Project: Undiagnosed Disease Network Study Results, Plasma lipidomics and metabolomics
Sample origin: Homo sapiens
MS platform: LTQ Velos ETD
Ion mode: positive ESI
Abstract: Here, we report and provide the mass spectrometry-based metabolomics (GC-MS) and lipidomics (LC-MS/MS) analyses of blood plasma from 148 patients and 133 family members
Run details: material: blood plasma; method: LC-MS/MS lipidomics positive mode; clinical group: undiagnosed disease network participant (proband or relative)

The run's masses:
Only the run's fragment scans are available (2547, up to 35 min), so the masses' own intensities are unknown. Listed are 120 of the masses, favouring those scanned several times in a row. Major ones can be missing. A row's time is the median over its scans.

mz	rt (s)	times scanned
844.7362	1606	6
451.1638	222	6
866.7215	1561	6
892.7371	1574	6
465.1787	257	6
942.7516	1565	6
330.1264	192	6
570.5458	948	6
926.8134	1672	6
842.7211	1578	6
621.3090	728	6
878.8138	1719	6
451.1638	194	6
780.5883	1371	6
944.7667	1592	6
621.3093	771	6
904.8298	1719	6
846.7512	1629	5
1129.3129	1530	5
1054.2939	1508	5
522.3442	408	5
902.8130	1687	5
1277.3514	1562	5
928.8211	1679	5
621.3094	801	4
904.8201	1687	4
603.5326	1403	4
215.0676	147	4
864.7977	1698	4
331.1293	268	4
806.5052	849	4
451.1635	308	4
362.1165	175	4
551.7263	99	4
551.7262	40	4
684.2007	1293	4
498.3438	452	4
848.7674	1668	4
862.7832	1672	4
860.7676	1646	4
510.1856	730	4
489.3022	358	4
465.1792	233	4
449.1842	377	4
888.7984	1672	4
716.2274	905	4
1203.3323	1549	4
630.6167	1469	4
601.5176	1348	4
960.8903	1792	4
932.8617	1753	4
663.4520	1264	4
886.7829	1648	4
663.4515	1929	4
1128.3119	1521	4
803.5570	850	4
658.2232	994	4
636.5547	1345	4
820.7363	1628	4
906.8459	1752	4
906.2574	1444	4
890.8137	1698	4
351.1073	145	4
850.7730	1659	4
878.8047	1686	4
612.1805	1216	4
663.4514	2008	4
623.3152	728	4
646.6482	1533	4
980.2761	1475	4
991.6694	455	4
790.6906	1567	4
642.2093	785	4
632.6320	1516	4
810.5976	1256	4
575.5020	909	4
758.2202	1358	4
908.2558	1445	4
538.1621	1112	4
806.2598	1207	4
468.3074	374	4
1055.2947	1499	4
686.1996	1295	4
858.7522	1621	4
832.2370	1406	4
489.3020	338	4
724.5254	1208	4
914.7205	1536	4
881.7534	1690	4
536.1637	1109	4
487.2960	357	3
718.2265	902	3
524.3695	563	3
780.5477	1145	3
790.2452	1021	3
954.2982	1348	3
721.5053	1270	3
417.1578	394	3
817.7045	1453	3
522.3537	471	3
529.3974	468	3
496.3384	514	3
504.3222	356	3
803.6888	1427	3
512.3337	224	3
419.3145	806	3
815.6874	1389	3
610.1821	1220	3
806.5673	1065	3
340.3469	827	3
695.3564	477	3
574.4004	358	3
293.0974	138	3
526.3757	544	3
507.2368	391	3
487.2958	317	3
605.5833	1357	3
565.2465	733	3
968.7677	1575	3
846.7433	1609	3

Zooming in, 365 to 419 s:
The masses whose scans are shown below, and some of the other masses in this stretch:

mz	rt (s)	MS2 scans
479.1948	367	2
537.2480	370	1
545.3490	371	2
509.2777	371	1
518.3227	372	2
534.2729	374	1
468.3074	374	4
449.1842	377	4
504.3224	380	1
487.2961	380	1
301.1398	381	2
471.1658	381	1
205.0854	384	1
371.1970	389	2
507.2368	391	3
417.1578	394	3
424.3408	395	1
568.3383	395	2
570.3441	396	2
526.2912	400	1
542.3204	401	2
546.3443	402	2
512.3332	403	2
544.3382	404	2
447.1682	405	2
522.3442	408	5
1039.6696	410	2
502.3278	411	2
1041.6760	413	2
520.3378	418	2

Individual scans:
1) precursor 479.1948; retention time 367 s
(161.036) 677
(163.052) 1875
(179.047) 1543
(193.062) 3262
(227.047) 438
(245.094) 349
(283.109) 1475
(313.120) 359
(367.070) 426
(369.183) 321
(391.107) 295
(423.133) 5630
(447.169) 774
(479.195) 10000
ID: Best ion formula, uncertain: C21H37O8P2+.
Peak assignments:
479.195 C21H37O8P2+ (precursor)
447.169 C20H33O7P2+ loss of CH4O
423.133 C17H29O8P2+ loss of C4H8
391.107 C16H25O7P2+ loss of C5H12O
369.183 C19H30O5P+ loss of C2H7O3P
367.070 C13H21O8P2+ loss of C8H16
313.120 C15H22O5P+ loss of C6H15O3P
283.109 C14H20O4P+ loss of C7H17O4P
245.094 C11H18O4P+
227.047 C10H12O4P+
193.062 C7H14O4P+
179.047 C6H12O4P+
163.052 C6H12O3P+
161.036 C6H10O3P+

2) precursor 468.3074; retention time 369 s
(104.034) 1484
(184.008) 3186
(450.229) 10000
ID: Best ion formula, uncertain: C22H47NO7P+. A better scan would help confirm this. Some main peaks are unassigned, so the spectrum may be mixed.

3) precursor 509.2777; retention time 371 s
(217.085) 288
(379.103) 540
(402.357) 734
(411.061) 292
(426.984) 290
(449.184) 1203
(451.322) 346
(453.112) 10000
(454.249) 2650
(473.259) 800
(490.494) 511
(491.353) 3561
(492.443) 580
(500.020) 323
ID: Best ion formula, uncertain: C29H43NaO4P+. Another ion of the same compound would help confirm this.

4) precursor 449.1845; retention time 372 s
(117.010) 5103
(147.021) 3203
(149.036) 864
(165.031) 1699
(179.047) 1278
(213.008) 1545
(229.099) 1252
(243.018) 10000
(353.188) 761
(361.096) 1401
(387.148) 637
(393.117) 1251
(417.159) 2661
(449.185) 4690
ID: Best ion formula, uncertain: C20H35O7P2+.
Peak assignments:
449.185 C20H35O7P2+ (precursor)
417.159 C19H31O6P2+ loss of CH4O
387.148 C18H29O5P2+ loss of C2H6O2
361.096 C15H23O6P2+ loss of C5H12O
353.188 C19H30O4P+ loss of CH5O3P
243.018 C6H13O6P2+
229.099 C11H18O3P+
213.008 C5H11O5P2+
179.047 C6H12O4P+
165.031 C5H10O4P+
149.036 C5H10O3P+
147.021 C5H8O3P+

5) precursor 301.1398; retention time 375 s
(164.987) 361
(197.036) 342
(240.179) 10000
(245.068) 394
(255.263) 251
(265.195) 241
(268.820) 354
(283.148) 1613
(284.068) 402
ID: The ion is C16H22NaO4+. Another ion of the same compound would help confirm this.

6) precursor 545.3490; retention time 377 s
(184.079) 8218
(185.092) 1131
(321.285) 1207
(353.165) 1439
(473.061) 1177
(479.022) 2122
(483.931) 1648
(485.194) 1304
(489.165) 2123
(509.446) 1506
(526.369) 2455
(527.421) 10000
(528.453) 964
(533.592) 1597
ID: Best ion formula, uncertain: C31H50N2O4P+. Another ion of the same compound would help confirm this. Some main peaks are unassigned, so the spectrum may be mixed.

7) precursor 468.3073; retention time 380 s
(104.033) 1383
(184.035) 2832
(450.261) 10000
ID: Best ion formula, uncertain: C22H47NO7P+. A better scan would help confirm this. Some main peaks are unassigned, so the spectrum may be mixed.

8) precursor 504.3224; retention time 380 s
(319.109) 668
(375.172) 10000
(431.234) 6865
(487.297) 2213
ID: Best ion formula, uncertain: C29H47NO4P+.
Structure candidates for C29H43O4P [M+NH4]+, most likely first:
CC(C)(C)c1cc2c(c(C(C)(C)C)c1)OP(=O)(O)Oc1c(cc(C(C)(C)C)cc1C(C)(C)C)C2, p=0.47
none of these, p=0.53
Peak assignments:
487.297 C29H44O4P+ loss of NH3
431.234 C25H36O4P+ loss of C4H11N
375.172 C21H28O4P+ loss of C8H19N
319.109 C17H20O4P+ loss of C12H27N

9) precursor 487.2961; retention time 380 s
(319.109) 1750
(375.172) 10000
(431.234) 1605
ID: [M+H]+ of C29H43O4P; best candidate, uncertain: CC(C)(C)c1cc2c(c(C(C)(C)C)c1)OP(=O)(O)Oc1c(cc(C(C)(C)C)cc1C(C)(C)C)C2.
Structure candidates for C29H43O4P [M+H]+, most likely first:
CC(C)(C)c1cc2c(c(C(C)(C)C)c1)OP(=O)(O)Oc1c(cc(C(C)(C)C)cc1C(C)(C)C)C2, p=0.54
CC(C)(C)c1ccc2c(C(C)(C)C)c1Cc1c(C(C)(C)C)ccc(c1C(C)(C)C)OP(=O)(O)O2, p=0.04
COP1(=O)Oc2c(cc(C(C)(C)C)cc2C(C)(C)C)-c2cc(C(C)(C)C)cc(C(C)(C)C)c2O1, p=0.04
CC(C)(C)c1cc2c(c(C(C)(C)C)c1)Cc1c(cc(C(C)(C)C)cc1C(C)(C)C)OP(=O)(O)O2, p=0.04
none of these, p=0.34
Peak assignments:
431.234 C25H36O4P+ loss of C4H8
375.172 C21H28O4P+ loss of C8H16
319.109 C17H20O4P+ loss of C12H24

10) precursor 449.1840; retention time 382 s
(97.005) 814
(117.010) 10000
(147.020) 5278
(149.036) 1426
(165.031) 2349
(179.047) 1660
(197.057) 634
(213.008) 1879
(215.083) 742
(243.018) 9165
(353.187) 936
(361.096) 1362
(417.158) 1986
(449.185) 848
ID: Best ion formula, uncertain: C20H35O7P2+.
Peak assignments:
449.185 C20H35O7P2+ (precursor)
417.158 C19H31O6P2+ loss of CH4O
361.096 C15H23O6P2+ loss of C5H12O
353.187 C19H30O4P+ loss of CH5O3P
243.018 C6H13O6P2+
215.083 C10H16O3P+
213.008 C5H11O5P2+
179.047 C6H12O4P+
165.031 C5H10O4P+
149.036 C5H10O3P+
147.020 C5H8O3P+
97.005 CH6O3P+

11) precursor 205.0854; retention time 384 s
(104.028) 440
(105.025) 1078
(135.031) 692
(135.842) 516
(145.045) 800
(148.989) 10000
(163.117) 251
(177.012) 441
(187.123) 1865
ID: Best ion formula, uncertain: C12H13O3+. A better scan would help confirm this. Some main peaks are unassigned, so the spectrum may be mixed.

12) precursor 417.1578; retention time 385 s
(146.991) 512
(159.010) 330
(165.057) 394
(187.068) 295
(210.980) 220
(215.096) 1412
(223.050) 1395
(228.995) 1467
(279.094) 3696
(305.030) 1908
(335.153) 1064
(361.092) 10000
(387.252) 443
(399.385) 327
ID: Best ion formula, uncertain: C19H31O6P2+. A better scan would help confirm this. Some main peaks are unassigned, so the spectrum may be mixed.

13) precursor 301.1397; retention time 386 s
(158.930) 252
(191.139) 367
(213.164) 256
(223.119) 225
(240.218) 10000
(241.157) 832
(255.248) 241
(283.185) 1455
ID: The ion is C16H22NaO4+. Another ion of the same compound would help confirm this. Some main peaks are unassigned, so the spectrum may be mixed.

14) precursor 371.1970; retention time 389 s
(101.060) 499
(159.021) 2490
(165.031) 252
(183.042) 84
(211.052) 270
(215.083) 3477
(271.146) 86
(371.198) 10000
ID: Likely metal adduct ion.

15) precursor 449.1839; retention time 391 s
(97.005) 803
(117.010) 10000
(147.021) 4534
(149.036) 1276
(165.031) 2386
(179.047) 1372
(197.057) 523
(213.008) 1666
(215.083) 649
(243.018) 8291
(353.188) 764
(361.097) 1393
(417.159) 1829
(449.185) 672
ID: Best ion formula, uncertain: C20H35O7P2+.
Peak assignments:
449.185 C20H35O7P2+ (precursor)
417.159 C19H31O6P2+ loss of CH4O
361.097 C15H23O6P2+ loss of C5H12O
353.188 C19H30O4P+ loss of CH5O3P
243.018 C6H13O6P2+
215.083 C10H16O3P+
213.008 C5H11O5P2+
179.047 C6H12O4P+
165.031 C5H10O4P+
149.036 C5H10O3P+
147.021 C5H8O3P+
97.005 CH6O3P+

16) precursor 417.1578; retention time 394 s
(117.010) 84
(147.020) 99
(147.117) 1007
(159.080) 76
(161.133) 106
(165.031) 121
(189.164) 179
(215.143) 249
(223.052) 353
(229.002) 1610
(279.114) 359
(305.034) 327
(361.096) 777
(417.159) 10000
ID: Tentatively CC(C)(C)c1ccc(OP2OCC3(COP(O)OC3)CO2)c(C(C)(C)C)c1 or a related isomer (C19H30O6P2, [M+H]+).
Structure candidates for C19H30O6P2 [M+H]+, most likely first:
CC(C)(C)c1ccc(OP2OCC3(COP(O)OC3)CO2)c(C(C)(C)C)c1, p=0.35
none of these, p=0.65
Peak assignments:
417.159 C19H31O6P2+ (precursor)
361.096 C15H23O6P2+ loss of C4H8
305.034 C11H15O6P2+ loss of C8H16
279.114 C15H20O3P+ loss of C4H11O3P
229.002 C5H11O6P2+ loss of C14H20
223.052 C11H12O3P+ loss of C8H19O3P
215.143 C15H19O+
189.164 C14H21+
161.133 C12H17+
159.080 C11H11O+
147.117 C11H15+
147.020 C5H8O3P+

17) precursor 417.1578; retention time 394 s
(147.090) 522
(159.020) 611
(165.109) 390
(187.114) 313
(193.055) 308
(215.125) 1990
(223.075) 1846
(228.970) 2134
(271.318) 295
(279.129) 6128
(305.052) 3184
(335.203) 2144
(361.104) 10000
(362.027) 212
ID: Best ion formula, uncertain: C19H31O6P2+. A better scan would help confirm this. Some main peaks are unassigned, so the spectrum may be mixed.

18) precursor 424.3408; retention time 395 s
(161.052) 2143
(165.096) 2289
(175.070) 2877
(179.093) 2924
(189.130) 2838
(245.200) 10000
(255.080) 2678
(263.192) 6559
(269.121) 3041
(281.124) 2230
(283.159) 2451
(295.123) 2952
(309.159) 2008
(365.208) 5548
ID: Best ion formula, uncertain: C25H46NO4+.

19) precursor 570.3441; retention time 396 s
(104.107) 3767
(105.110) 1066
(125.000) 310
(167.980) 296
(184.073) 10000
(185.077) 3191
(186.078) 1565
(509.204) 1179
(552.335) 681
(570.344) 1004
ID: Likely the lipid LPC 22:6 (C30H50NO7P, [M+H]+). The selected precursor is its M+2 isotope peak.

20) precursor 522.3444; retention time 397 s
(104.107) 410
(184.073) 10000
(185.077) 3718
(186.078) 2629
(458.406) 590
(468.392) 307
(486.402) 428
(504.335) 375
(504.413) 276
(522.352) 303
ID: A weak lead: LPC 18:2, C26H50NO7P, [M+H]+. The selected precursor is its M+2 isotope peak.

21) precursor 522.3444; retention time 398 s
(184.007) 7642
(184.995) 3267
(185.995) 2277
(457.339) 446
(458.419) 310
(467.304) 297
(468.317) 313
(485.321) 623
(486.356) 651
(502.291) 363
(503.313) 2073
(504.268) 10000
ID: Best ion formula, uncertain: C26H51NO7P+. The selected precursor is its M+2 isotope peak.

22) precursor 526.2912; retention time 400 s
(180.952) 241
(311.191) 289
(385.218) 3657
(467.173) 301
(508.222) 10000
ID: Best ion formula, uncertain: C27H45NO7P+. A better scan would help confirm this. Some main peaks are unassigned, so the spectrum may be mixed.

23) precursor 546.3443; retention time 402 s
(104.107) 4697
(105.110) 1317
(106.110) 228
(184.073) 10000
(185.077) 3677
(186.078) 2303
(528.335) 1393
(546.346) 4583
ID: Precursor loses H2O to 528.335. Fragments with one fitting formula: 104.107 C5H14NO+.

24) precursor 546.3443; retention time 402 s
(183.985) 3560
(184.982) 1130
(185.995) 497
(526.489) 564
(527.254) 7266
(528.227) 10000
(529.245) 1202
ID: Best ion formula, uncertain: C28H51NO7P+. The selected precursor is its M+2 isotope peak.

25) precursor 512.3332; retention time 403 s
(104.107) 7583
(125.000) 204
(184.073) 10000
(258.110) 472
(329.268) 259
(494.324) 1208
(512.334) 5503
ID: A weak lead: LPC 16:0;O, C24H50NO8P, [M+H]+.
Peak assignments:
512.334 C24H51NO8P+ (precursor)
494.324 C24H49NO7P+ loss of H2O
258.110 C8H21NO6P+
184.073 C5H15NO4P+
104.107 C5H14NO+

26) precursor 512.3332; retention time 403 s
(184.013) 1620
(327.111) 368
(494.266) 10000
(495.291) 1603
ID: Best ion formula, uncertain: C24H51NO8P+. Some main peaks are unassigned, so the spectrum may be mixed.

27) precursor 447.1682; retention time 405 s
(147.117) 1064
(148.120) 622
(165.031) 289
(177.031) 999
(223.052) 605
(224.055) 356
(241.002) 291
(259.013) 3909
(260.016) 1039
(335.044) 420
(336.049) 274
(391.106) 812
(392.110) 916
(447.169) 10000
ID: Precursor loses C4H8 to 391.106. Fragments with one fitting formula: 147.117 C11H15+.

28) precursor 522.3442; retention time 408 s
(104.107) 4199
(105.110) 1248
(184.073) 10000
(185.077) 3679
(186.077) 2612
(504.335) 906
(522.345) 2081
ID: A weak lead: LPC 18:2, C26H50NO7P, [M+H]+. The selected precursor is its M+2 isotope peak.

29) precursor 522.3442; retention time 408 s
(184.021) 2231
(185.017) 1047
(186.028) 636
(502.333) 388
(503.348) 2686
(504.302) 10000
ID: Best ion formula, uncertain: C26H51NO7P+. The selected precursor is its M+2 isotope peak.

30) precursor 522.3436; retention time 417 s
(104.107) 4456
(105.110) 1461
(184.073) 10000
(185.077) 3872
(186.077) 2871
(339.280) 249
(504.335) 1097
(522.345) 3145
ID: Precursor loses H2O to 504.335. Fragments with one fitting formula: 104.107 C5H14NO+.

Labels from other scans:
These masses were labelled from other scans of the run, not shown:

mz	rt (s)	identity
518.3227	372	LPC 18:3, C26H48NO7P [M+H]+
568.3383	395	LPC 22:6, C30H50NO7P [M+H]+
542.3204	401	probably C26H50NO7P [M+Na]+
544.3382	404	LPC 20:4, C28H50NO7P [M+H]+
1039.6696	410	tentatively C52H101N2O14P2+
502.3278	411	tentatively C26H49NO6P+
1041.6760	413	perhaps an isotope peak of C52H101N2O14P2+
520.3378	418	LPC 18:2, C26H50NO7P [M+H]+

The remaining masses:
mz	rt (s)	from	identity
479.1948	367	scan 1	tentatively C21H37O8P2+
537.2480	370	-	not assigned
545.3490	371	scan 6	tentatively C31H50N2O4P+ (the spectrum may be mixed)
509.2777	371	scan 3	tentatively C29H43NaO4P+
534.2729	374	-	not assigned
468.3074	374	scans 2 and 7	tentatively C22H47NO7P+ (the spectrum may be mixed)
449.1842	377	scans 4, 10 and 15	tentatively C20H35O7P2+
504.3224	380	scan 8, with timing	probably [M+NH4]+ of the molecule that gives 487.2961 (C29H43O4P), usually a lab contaminant
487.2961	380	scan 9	tentatively CC(C)(C)c1cc2c(c(C(C)(C)C)c1)OP(=O)(O)Oc1c(cc(C(C)(C)C)cc1C(C)(C)C)C2, C29H43O4P [M+H]+, usually a lab contaminant
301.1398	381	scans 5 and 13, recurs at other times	probably C16H22NaO4+ (perhaps background, or a peak's tail)
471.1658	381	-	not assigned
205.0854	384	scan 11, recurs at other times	tentatively C12H13O3+ (the spectrum may be mixed) (perhaps background, or a peak's tail)
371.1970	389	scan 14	probably a metal adduct ion
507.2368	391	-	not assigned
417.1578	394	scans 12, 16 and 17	tentatively CC(C)(C)c1ccc(OP2OCC3(COP(O)OC3)CO2)c(C(C)(C)C)c1 or an isomer, C19H30O6P2 [M+H]+, usually a lab contaminant
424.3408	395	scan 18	tentatively C25H46NO4+
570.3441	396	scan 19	perhaps an isotope peak of C30H51NO7P+
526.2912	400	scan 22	tentatively C27H45NO7P+ (the spectrum may be mixed)
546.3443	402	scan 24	perhaps an isotope peak of C28H51NO7P+
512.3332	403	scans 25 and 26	tentatively LPC 16:0;O, C24H50NO8P [M+H]+
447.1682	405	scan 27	not assigned
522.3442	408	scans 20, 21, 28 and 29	perhaps an isotope peak of C26H51NO7P+

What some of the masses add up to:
- At 380 s, 2 masses probably come from one molecule, tentatively CC(C)(C)c1cc2c(c(C(C)(C)C)c1)OP(=O)(O)Oc1c(cc(C(C)(C)C)cc1C(C)(C)C)C2 (C29H43O4P), usually a lab contaminant: 487.2961 [M+H]+ and 504.3224 [M+NH4]+.